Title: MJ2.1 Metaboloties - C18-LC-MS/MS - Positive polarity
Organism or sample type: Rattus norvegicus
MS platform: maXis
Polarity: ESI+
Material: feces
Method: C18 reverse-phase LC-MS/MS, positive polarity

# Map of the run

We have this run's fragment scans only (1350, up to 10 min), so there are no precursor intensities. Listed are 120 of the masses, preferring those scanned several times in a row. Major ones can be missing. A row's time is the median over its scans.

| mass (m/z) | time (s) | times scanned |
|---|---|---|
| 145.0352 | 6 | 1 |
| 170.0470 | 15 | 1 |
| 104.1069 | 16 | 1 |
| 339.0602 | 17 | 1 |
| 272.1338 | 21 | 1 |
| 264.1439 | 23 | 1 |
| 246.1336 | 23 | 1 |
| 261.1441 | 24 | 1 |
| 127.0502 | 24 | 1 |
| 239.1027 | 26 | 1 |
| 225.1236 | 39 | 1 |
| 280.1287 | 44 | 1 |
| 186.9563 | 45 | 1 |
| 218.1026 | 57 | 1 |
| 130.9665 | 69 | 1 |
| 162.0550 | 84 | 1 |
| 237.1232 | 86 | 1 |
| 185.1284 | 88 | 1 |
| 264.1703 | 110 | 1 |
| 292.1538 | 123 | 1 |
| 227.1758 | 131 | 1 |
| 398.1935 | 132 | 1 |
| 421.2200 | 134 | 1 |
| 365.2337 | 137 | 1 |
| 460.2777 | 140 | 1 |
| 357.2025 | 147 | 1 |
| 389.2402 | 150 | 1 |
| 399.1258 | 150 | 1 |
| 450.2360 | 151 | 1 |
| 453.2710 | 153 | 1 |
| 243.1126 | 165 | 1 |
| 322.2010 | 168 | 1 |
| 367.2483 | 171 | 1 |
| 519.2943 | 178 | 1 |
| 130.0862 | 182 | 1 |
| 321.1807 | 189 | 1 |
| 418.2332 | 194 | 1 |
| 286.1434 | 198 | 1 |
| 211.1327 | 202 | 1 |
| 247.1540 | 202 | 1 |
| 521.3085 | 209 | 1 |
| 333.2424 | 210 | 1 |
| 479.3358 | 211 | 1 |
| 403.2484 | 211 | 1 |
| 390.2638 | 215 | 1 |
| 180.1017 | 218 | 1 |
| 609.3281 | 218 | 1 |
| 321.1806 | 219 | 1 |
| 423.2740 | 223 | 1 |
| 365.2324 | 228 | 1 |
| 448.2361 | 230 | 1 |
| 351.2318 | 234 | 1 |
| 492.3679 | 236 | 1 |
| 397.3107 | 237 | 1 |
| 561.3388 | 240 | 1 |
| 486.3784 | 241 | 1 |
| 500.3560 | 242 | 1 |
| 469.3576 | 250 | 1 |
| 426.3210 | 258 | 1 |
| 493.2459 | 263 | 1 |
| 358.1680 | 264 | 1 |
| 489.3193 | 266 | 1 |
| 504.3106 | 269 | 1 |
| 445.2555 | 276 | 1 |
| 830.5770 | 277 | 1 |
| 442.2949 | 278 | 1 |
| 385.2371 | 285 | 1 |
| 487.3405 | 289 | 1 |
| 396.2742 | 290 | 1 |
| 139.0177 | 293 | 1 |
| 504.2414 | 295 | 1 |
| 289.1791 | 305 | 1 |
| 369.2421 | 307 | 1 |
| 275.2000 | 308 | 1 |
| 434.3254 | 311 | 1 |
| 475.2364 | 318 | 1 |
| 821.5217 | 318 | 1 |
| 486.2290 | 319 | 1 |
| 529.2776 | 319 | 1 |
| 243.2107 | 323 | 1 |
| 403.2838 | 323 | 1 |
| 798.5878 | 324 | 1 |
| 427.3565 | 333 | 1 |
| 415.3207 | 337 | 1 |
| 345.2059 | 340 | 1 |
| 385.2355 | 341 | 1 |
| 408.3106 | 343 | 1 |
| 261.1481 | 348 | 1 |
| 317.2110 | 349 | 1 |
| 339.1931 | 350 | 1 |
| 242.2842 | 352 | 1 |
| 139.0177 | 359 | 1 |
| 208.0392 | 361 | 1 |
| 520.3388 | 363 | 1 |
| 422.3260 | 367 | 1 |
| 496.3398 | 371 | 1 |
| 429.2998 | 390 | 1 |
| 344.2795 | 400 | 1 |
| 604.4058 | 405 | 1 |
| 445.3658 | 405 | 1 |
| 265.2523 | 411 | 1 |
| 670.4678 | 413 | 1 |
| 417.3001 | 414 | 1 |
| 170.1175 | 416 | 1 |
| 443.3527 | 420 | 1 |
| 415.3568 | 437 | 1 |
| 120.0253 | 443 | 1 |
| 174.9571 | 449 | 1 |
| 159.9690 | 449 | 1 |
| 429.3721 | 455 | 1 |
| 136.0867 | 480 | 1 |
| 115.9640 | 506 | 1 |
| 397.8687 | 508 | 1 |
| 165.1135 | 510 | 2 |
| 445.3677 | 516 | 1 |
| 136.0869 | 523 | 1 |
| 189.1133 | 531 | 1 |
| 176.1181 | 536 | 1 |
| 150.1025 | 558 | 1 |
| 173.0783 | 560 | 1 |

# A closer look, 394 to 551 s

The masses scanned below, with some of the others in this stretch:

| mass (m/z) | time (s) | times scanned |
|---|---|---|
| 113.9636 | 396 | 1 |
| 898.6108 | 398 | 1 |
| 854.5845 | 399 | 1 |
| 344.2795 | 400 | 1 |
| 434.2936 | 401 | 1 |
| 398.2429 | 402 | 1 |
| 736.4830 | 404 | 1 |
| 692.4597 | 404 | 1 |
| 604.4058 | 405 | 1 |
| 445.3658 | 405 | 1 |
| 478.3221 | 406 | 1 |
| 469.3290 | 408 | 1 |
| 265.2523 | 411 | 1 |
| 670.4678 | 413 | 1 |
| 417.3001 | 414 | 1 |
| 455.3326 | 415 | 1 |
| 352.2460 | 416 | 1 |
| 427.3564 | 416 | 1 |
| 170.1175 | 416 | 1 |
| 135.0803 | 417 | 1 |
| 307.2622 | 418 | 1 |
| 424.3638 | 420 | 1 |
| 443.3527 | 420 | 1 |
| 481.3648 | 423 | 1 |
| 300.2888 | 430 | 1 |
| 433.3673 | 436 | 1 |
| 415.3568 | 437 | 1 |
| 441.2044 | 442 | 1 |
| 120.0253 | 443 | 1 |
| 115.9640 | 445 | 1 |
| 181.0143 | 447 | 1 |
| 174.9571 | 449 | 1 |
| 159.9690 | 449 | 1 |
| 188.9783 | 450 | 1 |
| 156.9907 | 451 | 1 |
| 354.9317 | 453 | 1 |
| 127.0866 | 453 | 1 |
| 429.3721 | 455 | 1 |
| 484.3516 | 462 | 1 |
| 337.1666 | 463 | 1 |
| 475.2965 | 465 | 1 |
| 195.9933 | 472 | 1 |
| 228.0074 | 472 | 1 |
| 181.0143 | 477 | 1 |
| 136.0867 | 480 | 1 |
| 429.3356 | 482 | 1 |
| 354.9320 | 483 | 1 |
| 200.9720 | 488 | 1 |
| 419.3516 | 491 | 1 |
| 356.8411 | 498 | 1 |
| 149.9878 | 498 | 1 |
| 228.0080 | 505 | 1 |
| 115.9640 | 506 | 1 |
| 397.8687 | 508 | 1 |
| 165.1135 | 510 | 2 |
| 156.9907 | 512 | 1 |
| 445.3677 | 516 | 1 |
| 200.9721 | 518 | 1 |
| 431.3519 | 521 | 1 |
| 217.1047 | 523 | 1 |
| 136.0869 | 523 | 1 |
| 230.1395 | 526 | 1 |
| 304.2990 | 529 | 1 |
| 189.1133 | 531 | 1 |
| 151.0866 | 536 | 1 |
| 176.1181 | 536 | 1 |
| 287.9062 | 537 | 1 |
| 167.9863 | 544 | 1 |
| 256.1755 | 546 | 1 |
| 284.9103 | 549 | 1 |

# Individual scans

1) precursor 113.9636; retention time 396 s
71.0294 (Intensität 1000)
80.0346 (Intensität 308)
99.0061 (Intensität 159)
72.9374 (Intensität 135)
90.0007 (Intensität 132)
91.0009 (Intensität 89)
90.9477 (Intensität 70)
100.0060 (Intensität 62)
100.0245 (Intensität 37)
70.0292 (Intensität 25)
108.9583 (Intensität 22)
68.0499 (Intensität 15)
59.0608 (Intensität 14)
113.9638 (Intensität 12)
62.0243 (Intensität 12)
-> Reads as iron adduct ion (FeC2H4NO+). This scan alone may not settle the call.

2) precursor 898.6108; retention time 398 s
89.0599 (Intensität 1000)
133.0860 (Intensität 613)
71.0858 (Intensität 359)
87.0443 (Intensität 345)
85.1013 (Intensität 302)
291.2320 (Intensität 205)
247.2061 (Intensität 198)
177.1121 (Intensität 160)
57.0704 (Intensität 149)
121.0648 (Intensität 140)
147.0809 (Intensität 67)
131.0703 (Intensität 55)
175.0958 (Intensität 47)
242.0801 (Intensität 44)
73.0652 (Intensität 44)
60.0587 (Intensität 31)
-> Tentatively CCCCCCCCCc1ccc(OCCOCCOCCOCCOCCOCCOCCOCCOCCOCCOCCOCCOCCOCCOCCO)cc1 or a related isomer (C45H84O16, [M+NH4]+). Likely class: Phenol ethers.
Candidates for C45H84O16 [M+NH4]+, with the chance of each: CCCCCCCCCc1ccc(OCCOCCOCCOCCOCCOCCOCCOCCOCCOCCOCCOCCOCCOCCOCCO)cc1 38%; CCCCCCCCCc1ccccc1OCCOCCOCCOCCOCCOCCOCCOCCOCCOCCOCCOCCOCCOCCOCCO 6%; CCC(C)CCC(CC)c1ccc(OCCOCCOCCOCCOCCOCCOCCOCCOCCOCCOCCOCCOCCOCCOCCO)cc1 4%; CCCCCCC(C)(C)c1ccc(OCCOCCOCCOCCOCCOCCOCCOCCOCCOCCOCCOCCOCCOCCOCCO)cc1 4%; CCCCCC(C)(CC)c1ccc(OCCOCCOCCOCCOCCOCCOCCOCCOCCOCCOCCOCCOCCOCCOCCO)cc1 3%; none of these 45%
Peak assignments: 57.0704: C4H9+; 71.0858: C5H11+; 73.0652: C4H9O+; 85.1013: C6H13+; 87.0443: C4H7O2+; 89.0599: C4H9O2+; 121.0648: C8H9O+; 131.0703: C6H11O3+; 133.0860: C6H13O3+; 147.0809: C10H11O+; 175.0958: C8H15O4+; 177.1121: C8H17O4+; 242.0801: C14H12NO3+; 247.2061: C17H27O+; 291.2320: C19H31O2+

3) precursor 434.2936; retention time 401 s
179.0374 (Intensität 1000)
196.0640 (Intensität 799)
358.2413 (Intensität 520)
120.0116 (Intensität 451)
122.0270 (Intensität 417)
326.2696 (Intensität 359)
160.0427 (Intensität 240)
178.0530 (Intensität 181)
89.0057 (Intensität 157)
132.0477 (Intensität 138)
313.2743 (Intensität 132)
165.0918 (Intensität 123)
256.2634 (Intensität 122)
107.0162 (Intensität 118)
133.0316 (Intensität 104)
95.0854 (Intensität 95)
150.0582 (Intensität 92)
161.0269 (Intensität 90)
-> Tentatively CCCCCCCCCCCCCCCC(=O)NC(CSCC(O)CO)C(=O)O or a related isomer (C22H43NO5S, [M+H]+). Likely class: Carboxylic acids and derivatives.
Peak assignments: 89.0057: C3H5OS+; 95.0854: C7H11+; 107.0162: C3H7O2S+; 120.0116: C3H6NO2S+; 122.0270: C3H8NO2S+; 132.0477: C5H10NOS+; 133.0316: C5H9O2S+; 150.0582: C5H12NO2S+; 160.0427: C6H10NO2S+; 161.0269: C6H9O3S+; 165.0918: C10H13O2+; 178.0530: C6H12NO3S+; 179.0374: C6H11O4S+; 196.0640: C6H14NO4S+; 256.2634: C16H34NO+ (C6H10O4S lost); 313.2743: C19H37O3+ (C3H7NO2S lost); 326.2696: C19H36NO3+ (C3H8O2S lost); 358.2413: C19H36NO3S+ (C3H8O2 lost)

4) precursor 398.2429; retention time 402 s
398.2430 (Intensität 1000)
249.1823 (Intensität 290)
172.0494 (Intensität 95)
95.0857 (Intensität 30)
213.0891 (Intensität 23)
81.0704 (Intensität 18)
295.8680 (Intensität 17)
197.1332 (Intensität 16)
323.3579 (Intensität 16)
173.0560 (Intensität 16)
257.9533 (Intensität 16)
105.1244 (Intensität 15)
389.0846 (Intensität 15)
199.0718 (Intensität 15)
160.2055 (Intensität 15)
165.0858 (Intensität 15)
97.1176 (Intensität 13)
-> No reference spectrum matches. No confident formula. Fragments with one fitting formula: 95.0857 C7H11+, 81.0704 C6H9+.

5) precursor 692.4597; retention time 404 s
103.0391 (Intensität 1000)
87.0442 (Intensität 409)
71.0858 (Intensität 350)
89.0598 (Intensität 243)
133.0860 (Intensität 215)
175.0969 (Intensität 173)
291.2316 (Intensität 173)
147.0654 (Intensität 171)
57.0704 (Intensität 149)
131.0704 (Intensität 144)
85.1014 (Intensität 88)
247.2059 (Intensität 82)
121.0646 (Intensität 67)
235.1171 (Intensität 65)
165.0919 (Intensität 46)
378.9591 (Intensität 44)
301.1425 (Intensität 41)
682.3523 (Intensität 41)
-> Tentatively CCCCCCCCCc1ccc(OCCOCCOCCOCCOCCOCCOCCOCCOCCOCC(=O)O)cc1 or a related isomer (C35H62O12, [M+NH4]+).
Candidates for C35H62O12 [M+NH4]+, with the chance of each: CCCCCCCCCc1ccc(OCCOCCOCCOCCOCCOCCOCCOCCOCCOCC(=O)O)cc1 42%; CCC(C)CCC(CC)c1ccc(OCCOCCOCCOCCOCCOCCOCCOCCOCCOCC(=O)O)cc1 6%; none of these 52%
Peak assignments: 57.0704: C4H9+; 71.0858: C5H11+; 85.1014: C6H13+; 87.0442: C4H7O2+; 89.0598: C4H9O2+; 103.0391: C4H7O3+; 121.0646: C8H9O+; 131.0704: C6H11O3+; 133.0860: C6H13O3+; 147.0654: C6H11O4+; 165.0919: C10H13O2+; 175.0969: C8H15O4+; 235.1171: C10H19O6+; 247.2059: C17H27O+; 291.2316: C19H31O2+; 301.1425: C18H21O4+

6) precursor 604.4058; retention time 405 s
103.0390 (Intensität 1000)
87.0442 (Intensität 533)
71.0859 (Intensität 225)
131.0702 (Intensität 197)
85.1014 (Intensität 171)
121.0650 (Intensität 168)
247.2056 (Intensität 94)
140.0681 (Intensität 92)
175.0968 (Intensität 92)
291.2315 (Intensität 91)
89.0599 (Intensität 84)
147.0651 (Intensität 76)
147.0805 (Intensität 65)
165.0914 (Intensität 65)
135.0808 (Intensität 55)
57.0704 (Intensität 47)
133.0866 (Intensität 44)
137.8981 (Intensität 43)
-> Tentatively CCCCCCCCCc1ccc(OCCOCCOCCOCCOCCOCCOCCOCC(=O)O)cc1 (C31H54O10, [M+NH4]+). Likely class: Phenol ethers.
Candidates for C31H54O10 [M+NH4]+, with the chance of each: CCCCCCCCCc1ccc(OCCOCCOCCOCCOCCOCCOCCOCC(=O)O)cc1 50%; CCC(C)CCC(CC)c1ccc(OCCOCCOCCOCCOCCOCCOCCOCC(=O)O)cc1 7%; none of these 43%
Peak assignments: 57.0704: C4H9+; 71.0859: C5H11+; 85.1014: C6H13+; 87.0442: C4H7O2+; 89.0599: C4H9O2+; 103.0390: C4H7O3+; 121.0650: C8H9O+; 131.0702: C6H11O3+; 133.0866: C6H13O3+; 135.0808: C9H11O+; 147.0651: C6H11O4+; 147.0805: C10H11O+; 165.0914: C10H13O2+; 175.0968: C8H15O4+; 247.2056: C17H27O+; 291.2315: C19H31O2+

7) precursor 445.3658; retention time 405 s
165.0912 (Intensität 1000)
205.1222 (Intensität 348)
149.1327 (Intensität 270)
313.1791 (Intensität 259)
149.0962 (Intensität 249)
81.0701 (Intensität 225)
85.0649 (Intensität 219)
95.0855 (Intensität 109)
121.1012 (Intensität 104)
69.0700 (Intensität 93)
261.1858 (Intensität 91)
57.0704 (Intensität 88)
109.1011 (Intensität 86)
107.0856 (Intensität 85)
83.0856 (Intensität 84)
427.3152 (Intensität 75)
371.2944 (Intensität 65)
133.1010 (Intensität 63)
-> Ion formula probably C29H49O3+.
Peak assignments: 57.0704: C4H9+; 69.0700: C5H9+; 81.0701: C6H9+; 83.0856: C6H11+; 85.0649: C5H9O+; 95.0855: C7H11+; 107.0856: C8H11+; 109.1011: C8H13+; 121.1012: C9H13+; 133.1010: C10H13+; 149.0962: C10H13O+; 149.1327: C11H17+; 165.0912: C10H13O2+; 205.1222: C13H17O2+; 261.1858: C17H25O2+ (C12H24O lost); 371.2944: C25H39O2+ (C4H10O lost)

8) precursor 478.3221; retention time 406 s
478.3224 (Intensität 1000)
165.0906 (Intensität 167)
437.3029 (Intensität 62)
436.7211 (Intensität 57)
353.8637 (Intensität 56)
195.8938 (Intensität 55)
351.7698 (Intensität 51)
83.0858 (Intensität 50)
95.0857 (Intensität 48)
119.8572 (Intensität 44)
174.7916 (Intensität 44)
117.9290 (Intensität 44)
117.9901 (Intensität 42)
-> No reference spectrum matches. No confident formula. Fragments with one fitting formula: 95.0857 C7H11+, 83.0858 C6H11+.

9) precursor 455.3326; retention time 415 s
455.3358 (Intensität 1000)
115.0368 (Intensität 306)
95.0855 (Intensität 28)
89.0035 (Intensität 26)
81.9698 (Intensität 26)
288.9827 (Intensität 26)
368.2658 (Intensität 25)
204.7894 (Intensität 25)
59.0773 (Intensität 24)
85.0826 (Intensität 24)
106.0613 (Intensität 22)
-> Ion formula probably C24H48NaO6+. This scan alone may not settle the call.
Peak assignments: 95.0855: C7H11+; 115.0368: C3H8NaO3+; 455.3358: C24H48NaO6+ precursor

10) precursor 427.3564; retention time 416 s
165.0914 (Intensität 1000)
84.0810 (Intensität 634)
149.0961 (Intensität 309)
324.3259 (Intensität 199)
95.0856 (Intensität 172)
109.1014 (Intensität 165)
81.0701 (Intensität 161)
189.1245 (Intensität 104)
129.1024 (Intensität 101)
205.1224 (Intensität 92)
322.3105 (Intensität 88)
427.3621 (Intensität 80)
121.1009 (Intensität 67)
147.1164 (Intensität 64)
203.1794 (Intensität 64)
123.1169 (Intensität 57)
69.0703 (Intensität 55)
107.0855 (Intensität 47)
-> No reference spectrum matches. No confident formula. Fragments with one fitting formula: 147.1164 C11H15+, 129.1024 C6H13N2O+, 123.1169 C9H15+, 121.1009 C9H13+, 109.1014 C8H13+, 95.0856 C7H11+, 84.0810 C5H10N+, 81.0701 C6H9+, 69.0703 C5H9+.

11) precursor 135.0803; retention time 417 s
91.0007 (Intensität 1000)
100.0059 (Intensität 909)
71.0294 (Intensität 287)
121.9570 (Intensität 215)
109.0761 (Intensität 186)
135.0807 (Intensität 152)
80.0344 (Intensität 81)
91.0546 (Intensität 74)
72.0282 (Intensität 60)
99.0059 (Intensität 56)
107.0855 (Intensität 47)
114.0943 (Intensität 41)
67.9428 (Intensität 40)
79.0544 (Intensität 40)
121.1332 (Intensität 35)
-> Ion formula C9H11O+; adduct and structure open. May be an in-source fragment. Some main peaks are unassigned, so the spectrum may be mixed.

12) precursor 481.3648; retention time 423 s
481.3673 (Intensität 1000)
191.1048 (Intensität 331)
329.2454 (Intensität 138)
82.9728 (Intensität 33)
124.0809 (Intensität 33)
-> Ion formula probably C30H50NaO3+. This scan alone may not settle the call.
Peak assignments: 191.1048: C10H16NaO2+; 329.2454: C20H34NaO2+ (C10H16O lost); 481.3673: C30H50NaO3+ precursor

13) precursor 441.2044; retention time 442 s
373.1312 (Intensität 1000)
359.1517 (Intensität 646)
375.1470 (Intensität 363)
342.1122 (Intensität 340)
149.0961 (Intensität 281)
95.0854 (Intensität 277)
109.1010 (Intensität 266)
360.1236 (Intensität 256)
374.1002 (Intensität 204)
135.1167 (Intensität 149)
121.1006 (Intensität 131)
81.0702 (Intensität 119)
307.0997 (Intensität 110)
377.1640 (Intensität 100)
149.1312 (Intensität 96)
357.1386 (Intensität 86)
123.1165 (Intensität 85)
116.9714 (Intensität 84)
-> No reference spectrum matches. No confident formula. Fragments with one fitting formula: 149.0961 C10H13O+, 135.1167 C10H15+, 123.1165 C9H15+, 121.1006 C9H13+, 109.1010 C8H13+, 95.0854 C7H11+, 81.0702 C6H9+.

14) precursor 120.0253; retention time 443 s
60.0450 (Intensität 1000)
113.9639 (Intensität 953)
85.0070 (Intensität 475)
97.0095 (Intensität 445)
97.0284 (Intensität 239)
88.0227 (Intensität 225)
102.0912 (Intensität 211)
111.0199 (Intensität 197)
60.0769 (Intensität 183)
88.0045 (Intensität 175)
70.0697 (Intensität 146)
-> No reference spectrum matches. No confident formula.

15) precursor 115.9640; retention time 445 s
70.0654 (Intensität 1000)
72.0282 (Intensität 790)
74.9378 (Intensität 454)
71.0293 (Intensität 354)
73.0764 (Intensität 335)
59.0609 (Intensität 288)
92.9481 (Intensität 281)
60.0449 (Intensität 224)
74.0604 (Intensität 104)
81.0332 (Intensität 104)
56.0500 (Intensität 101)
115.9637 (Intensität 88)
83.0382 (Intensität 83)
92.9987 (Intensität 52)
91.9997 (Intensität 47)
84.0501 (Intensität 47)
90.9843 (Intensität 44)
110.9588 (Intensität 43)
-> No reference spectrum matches. No confident formula.

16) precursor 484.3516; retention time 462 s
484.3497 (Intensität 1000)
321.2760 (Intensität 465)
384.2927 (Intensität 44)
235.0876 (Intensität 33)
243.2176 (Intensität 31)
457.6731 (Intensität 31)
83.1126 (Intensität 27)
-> Ion formula probably C27H47N3NaO3+.
Peak assignments: 321.2760: C19H38NaO2+ (C8H9N3O lost); 484.3497: C27H47N3NaO3+ precursor

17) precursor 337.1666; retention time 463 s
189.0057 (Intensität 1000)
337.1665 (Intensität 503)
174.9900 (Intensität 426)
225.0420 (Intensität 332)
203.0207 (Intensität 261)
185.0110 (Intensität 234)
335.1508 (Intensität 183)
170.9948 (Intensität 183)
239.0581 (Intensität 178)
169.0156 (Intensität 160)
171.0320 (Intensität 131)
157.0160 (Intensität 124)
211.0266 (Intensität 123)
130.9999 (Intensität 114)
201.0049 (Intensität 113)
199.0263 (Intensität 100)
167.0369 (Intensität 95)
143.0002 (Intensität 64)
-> Reads as metal adduct ion.

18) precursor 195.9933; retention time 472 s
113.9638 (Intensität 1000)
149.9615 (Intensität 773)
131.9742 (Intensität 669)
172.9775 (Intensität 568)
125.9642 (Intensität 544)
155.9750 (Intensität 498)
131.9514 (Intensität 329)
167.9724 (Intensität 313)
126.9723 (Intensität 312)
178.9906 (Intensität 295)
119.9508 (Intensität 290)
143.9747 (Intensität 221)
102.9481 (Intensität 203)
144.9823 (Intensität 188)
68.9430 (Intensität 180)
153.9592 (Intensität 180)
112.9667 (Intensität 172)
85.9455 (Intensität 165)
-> Reads as inorganic or metal-containing ion.

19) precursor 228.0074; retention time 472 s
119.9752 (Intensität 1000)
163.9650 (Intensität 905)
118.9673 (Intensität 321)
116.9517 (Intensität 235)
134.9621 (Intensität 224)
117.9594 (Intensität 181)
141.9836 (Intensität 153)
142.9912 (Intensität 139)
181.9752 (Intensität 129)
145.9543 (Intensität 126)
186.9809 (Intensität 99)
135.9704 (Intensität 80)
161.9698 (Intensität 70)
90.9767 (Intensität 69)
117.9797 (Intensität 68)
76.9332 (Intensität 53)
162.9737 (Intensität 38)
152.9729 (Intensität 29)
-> Reads as inorganic or metal-containing ion.

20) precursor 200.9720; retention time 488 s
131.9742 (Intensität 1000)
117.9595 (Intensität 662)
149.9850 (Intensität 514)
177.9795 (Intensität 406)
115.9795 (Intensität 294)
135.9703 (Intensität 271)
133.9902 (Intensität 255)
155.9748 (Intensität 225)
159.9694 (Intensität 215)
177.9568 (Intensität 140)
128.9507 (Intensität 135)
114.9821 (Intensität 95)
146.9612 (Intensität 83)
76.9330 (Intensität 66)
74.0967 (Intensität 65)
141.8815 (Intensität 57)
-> Reads as inorganic or metal-containing ion.

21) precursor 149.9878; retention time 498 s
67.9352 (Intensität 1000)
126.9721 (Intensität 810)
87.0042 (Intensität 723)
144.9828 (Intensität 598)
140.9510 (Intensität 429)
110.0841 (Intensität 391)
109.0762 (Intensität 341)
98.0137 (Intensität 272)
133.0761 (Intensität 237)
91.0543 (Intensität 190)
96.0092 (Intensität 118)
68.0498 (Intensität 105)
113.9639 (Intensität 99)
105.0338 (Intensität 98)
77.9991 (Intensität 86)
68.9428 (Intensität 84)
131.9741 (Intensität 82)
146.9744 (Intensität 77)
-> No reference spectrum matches. No confident formula.

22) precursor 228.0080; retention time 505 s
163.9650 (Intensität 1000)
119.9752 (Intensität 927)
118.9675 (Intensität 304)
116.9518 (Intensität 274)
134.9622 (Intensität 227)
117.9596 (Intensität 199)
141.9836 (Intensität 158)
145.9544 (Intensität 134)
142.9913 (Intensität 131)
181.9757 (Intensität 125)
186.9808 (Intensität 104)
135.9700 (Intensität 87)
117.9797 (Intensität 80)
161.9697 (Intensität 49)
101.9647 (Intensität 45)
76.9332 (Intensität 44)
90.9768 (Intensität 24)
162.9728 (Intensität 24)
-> Reads as inorganic or metal-containing ion.

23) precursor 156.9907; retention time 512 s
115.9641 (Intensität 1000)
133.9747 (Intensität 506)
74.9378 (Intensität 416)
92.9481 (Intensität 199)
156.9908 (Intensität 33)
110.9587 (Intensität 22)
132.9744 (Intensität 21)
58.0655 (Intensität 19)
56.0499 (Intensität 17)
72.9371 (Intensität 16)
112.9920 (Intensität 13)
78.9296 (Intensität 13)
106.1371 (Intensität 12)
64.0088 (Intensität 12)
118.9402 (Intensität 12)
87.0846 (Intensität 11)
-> Reads as inorganic or metal-containing ion.

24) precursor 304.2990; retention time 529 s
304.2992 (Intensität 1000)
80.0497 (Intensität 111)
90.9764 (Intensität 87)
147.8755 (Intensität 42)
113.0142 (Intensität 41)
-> Ion formula C21H38N+; adduct and structure open.

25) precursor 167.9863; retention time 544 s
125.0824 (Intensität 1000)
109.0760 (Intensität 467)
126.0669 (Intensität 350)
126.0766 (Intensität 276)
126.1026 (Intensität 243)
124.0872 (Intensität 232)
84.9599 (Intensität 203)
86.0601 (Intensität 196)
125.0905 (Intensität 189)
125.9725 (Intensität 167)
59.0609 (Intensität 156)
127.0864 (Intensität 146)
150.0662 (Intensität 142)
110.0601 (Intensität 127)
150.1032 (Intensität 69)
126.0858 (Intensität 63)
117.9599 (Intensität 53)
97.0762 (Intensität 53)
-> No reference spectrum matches. No confident formula.

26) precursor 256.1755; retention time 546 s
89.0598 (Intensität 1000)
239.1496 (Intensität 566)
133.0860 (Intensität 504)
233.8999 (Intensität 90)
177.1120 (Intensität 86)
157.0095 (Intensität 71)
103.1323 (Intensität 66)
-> Likely pentaethylene glycol, OCCOCCOCCOCCOCCO or a close isomer (C10H22O6, [M+NH4]+). Likely class: Organooxygen compounds.
Candidates for C10H22O6 [M+NH4]+, with the chance of each: pentaethylene glycol, OCCOCCOCCOCCOCCO 45%; none of these 55%
Peak assignments: 89.0598: C4H9O2+; 133.0860: C6H13O3+; 177.1120: C8H17O4+; 239.1496: C10H23O6+ (NH3 lost)

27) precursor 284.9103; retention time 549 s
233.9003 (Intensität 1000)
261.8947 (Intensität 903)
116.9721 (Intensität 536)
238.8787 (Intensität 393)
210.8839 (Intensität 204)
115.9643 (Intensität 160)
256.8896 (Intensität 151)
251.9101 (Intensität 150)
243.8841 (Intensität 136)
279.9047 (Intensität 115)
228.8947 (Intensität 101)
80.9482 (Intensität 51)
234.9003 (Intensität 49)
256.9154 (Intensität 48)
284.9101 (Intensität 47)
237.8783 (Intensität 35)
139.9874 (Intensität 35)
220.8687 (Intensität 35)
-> Reads as inorganic or metal-containing ion.

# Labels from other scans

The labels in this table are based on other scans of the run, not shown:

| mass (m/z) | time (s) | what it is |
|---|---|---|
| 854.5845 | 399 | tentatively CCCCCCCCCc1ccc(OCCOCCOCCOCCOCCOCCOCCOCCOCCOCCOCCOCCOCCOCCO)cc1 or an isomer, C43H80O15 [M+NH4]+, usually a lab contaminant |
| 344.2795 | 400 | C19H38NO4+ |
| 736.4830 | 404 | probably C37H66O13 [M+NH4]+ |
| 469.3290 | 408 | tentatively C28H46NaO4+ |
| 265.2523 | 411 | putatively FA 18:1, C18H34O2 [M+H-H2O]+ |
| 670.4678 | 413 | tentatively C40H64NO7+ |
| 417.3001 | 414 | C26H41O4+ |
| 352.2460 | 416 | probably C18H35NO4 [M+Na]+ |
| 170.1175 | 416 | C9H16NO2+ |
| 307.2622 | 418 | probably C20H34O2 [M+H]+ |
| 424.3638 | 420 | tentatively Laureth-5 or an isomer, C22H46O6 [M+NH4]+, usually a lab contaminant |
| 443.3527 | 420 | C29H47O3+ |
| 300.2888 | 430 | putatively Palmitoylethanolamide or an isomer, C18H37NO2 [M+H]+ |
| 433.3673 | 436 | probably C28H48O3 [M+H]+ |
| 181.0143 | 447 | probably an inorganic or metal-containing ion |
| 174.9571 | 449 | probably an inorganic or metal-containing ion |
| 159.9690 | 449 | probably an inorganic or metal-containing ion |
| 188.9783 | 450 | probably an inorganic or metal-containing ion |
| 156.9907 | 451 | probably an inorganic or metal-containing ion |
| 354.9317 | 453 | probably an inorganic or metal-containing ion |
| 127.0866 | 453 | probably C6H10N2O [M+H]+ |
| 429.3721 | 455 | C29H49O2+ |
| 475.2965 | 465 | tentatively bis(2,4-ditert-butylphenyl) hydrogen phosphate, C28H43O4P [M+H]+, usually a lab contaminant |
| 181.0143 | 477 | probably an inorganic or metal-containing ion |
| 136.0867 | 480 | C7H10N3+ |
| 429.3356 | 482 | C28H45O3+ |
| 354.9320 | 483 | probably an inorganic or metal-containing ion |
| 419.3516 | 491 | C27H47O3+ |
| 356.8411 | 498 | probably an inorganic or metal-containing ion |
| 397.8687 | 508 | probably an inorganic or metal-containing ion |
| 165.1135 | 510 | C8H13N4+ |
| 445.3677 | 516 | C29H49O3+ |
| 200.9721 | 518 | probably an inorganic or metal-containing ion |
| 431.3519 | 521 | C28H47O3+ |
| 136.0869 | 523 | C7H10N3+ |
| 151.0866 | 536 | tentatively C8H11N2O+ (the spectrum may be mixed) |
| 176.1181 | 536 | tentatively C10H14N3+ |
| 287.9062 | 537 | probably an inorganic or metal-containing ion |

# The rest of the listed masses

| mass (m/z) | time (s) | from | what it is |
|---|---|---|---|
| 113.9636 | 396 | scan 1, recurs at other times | probably an iron adduct ion (perhaps background, or a peak's tail) |
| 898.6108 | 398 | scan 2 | tentatively CCCCCCCCCc1ccc(OCCOCCOCCOCCOCCOCCOCCOCCOCCOCCOCCOCCOCCOCCOCCO)cc1 or an isomer, C45H84O16 [M+NH4]+, usually a lab contaminant |
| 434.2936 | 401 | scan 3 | tentatively CCCCCCCCCCCCCCCC(=O)NC(CSCC(O)CO)C(=O)O or an isomer, C22H43NO5S [M+H]+ |
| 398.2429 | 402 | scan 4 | unassigned |
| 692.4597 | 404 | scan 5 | tentatively CCCCCCCCCc1ccc(OCCOCCOCCOCCOCCOCCOCCOCCOCCOCC(=O)O)cc1 or an isomer, C35H62O12 [M+NH4]+, usually a lab contaminant |
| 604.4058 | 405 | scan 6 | tentatively CCCCCCCCCc1ccc(OCCOCCOCCOCCOCCOCCOCCOCC(=O)O)cc1, C31H54O10 [M+NH4]+, usually a lab contaminant |
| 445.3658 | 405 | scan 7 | tentatively C29H49O3+ |
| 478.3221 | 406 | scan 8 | unassigned |
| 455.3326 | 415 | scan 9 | tentatively C24H48NaO6+ |
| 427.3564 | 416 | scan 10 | unassigned |
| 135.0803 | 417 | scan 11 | probably C9H11O+ (the spectrum may be mixed) |
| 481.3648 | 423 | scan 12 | tentatively C30H50NaO3+ |
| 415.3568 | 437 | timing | probably [M+H-H2O]+ of the molecule that gives 433.3673 (C28H48O3) |
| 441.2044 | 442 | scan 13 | unassigned |
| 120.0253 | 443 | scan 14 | unassigned |
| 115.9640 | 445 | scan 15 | unassigned |
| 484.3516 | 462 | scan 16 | tentatively C27H47N3NaO3+ |
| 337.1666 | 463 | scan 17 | probably a metal adduct ion |
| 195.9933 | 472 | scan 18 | probably an inorganic or metal-containing ion |
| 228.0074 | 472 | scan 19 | probably an inorganic or metal-containing ion |
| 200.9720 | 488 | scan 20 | probably an inorganic or metal-containing ion |
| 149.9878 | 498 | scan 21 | unassigned |
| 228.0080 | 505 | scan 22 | probably an inorganic or metal-containing ion |
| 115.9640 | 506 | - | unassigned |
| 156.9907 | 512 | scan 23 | probably an inorganic or metal-containing ion |
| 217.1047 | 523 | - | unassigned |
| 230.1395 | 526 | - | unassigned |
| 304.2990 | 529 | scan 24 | probably C21H38N+ |
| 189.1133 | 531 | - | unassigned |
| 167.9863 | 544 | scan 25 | unassigned |
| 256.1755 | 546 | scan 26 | likely pentaethylene glycol or an isomer, C10H22O6 [M+NH4]+, usually a lab contaminant |
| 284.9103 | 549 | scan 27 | probably an inorganic or metal-containing ion |

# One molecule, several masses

- At 436 s, 2 masses probably come from one molecule, C28H48O3: 433.3673 [M+H]+ and 415.3568 [M+H-H2O]+.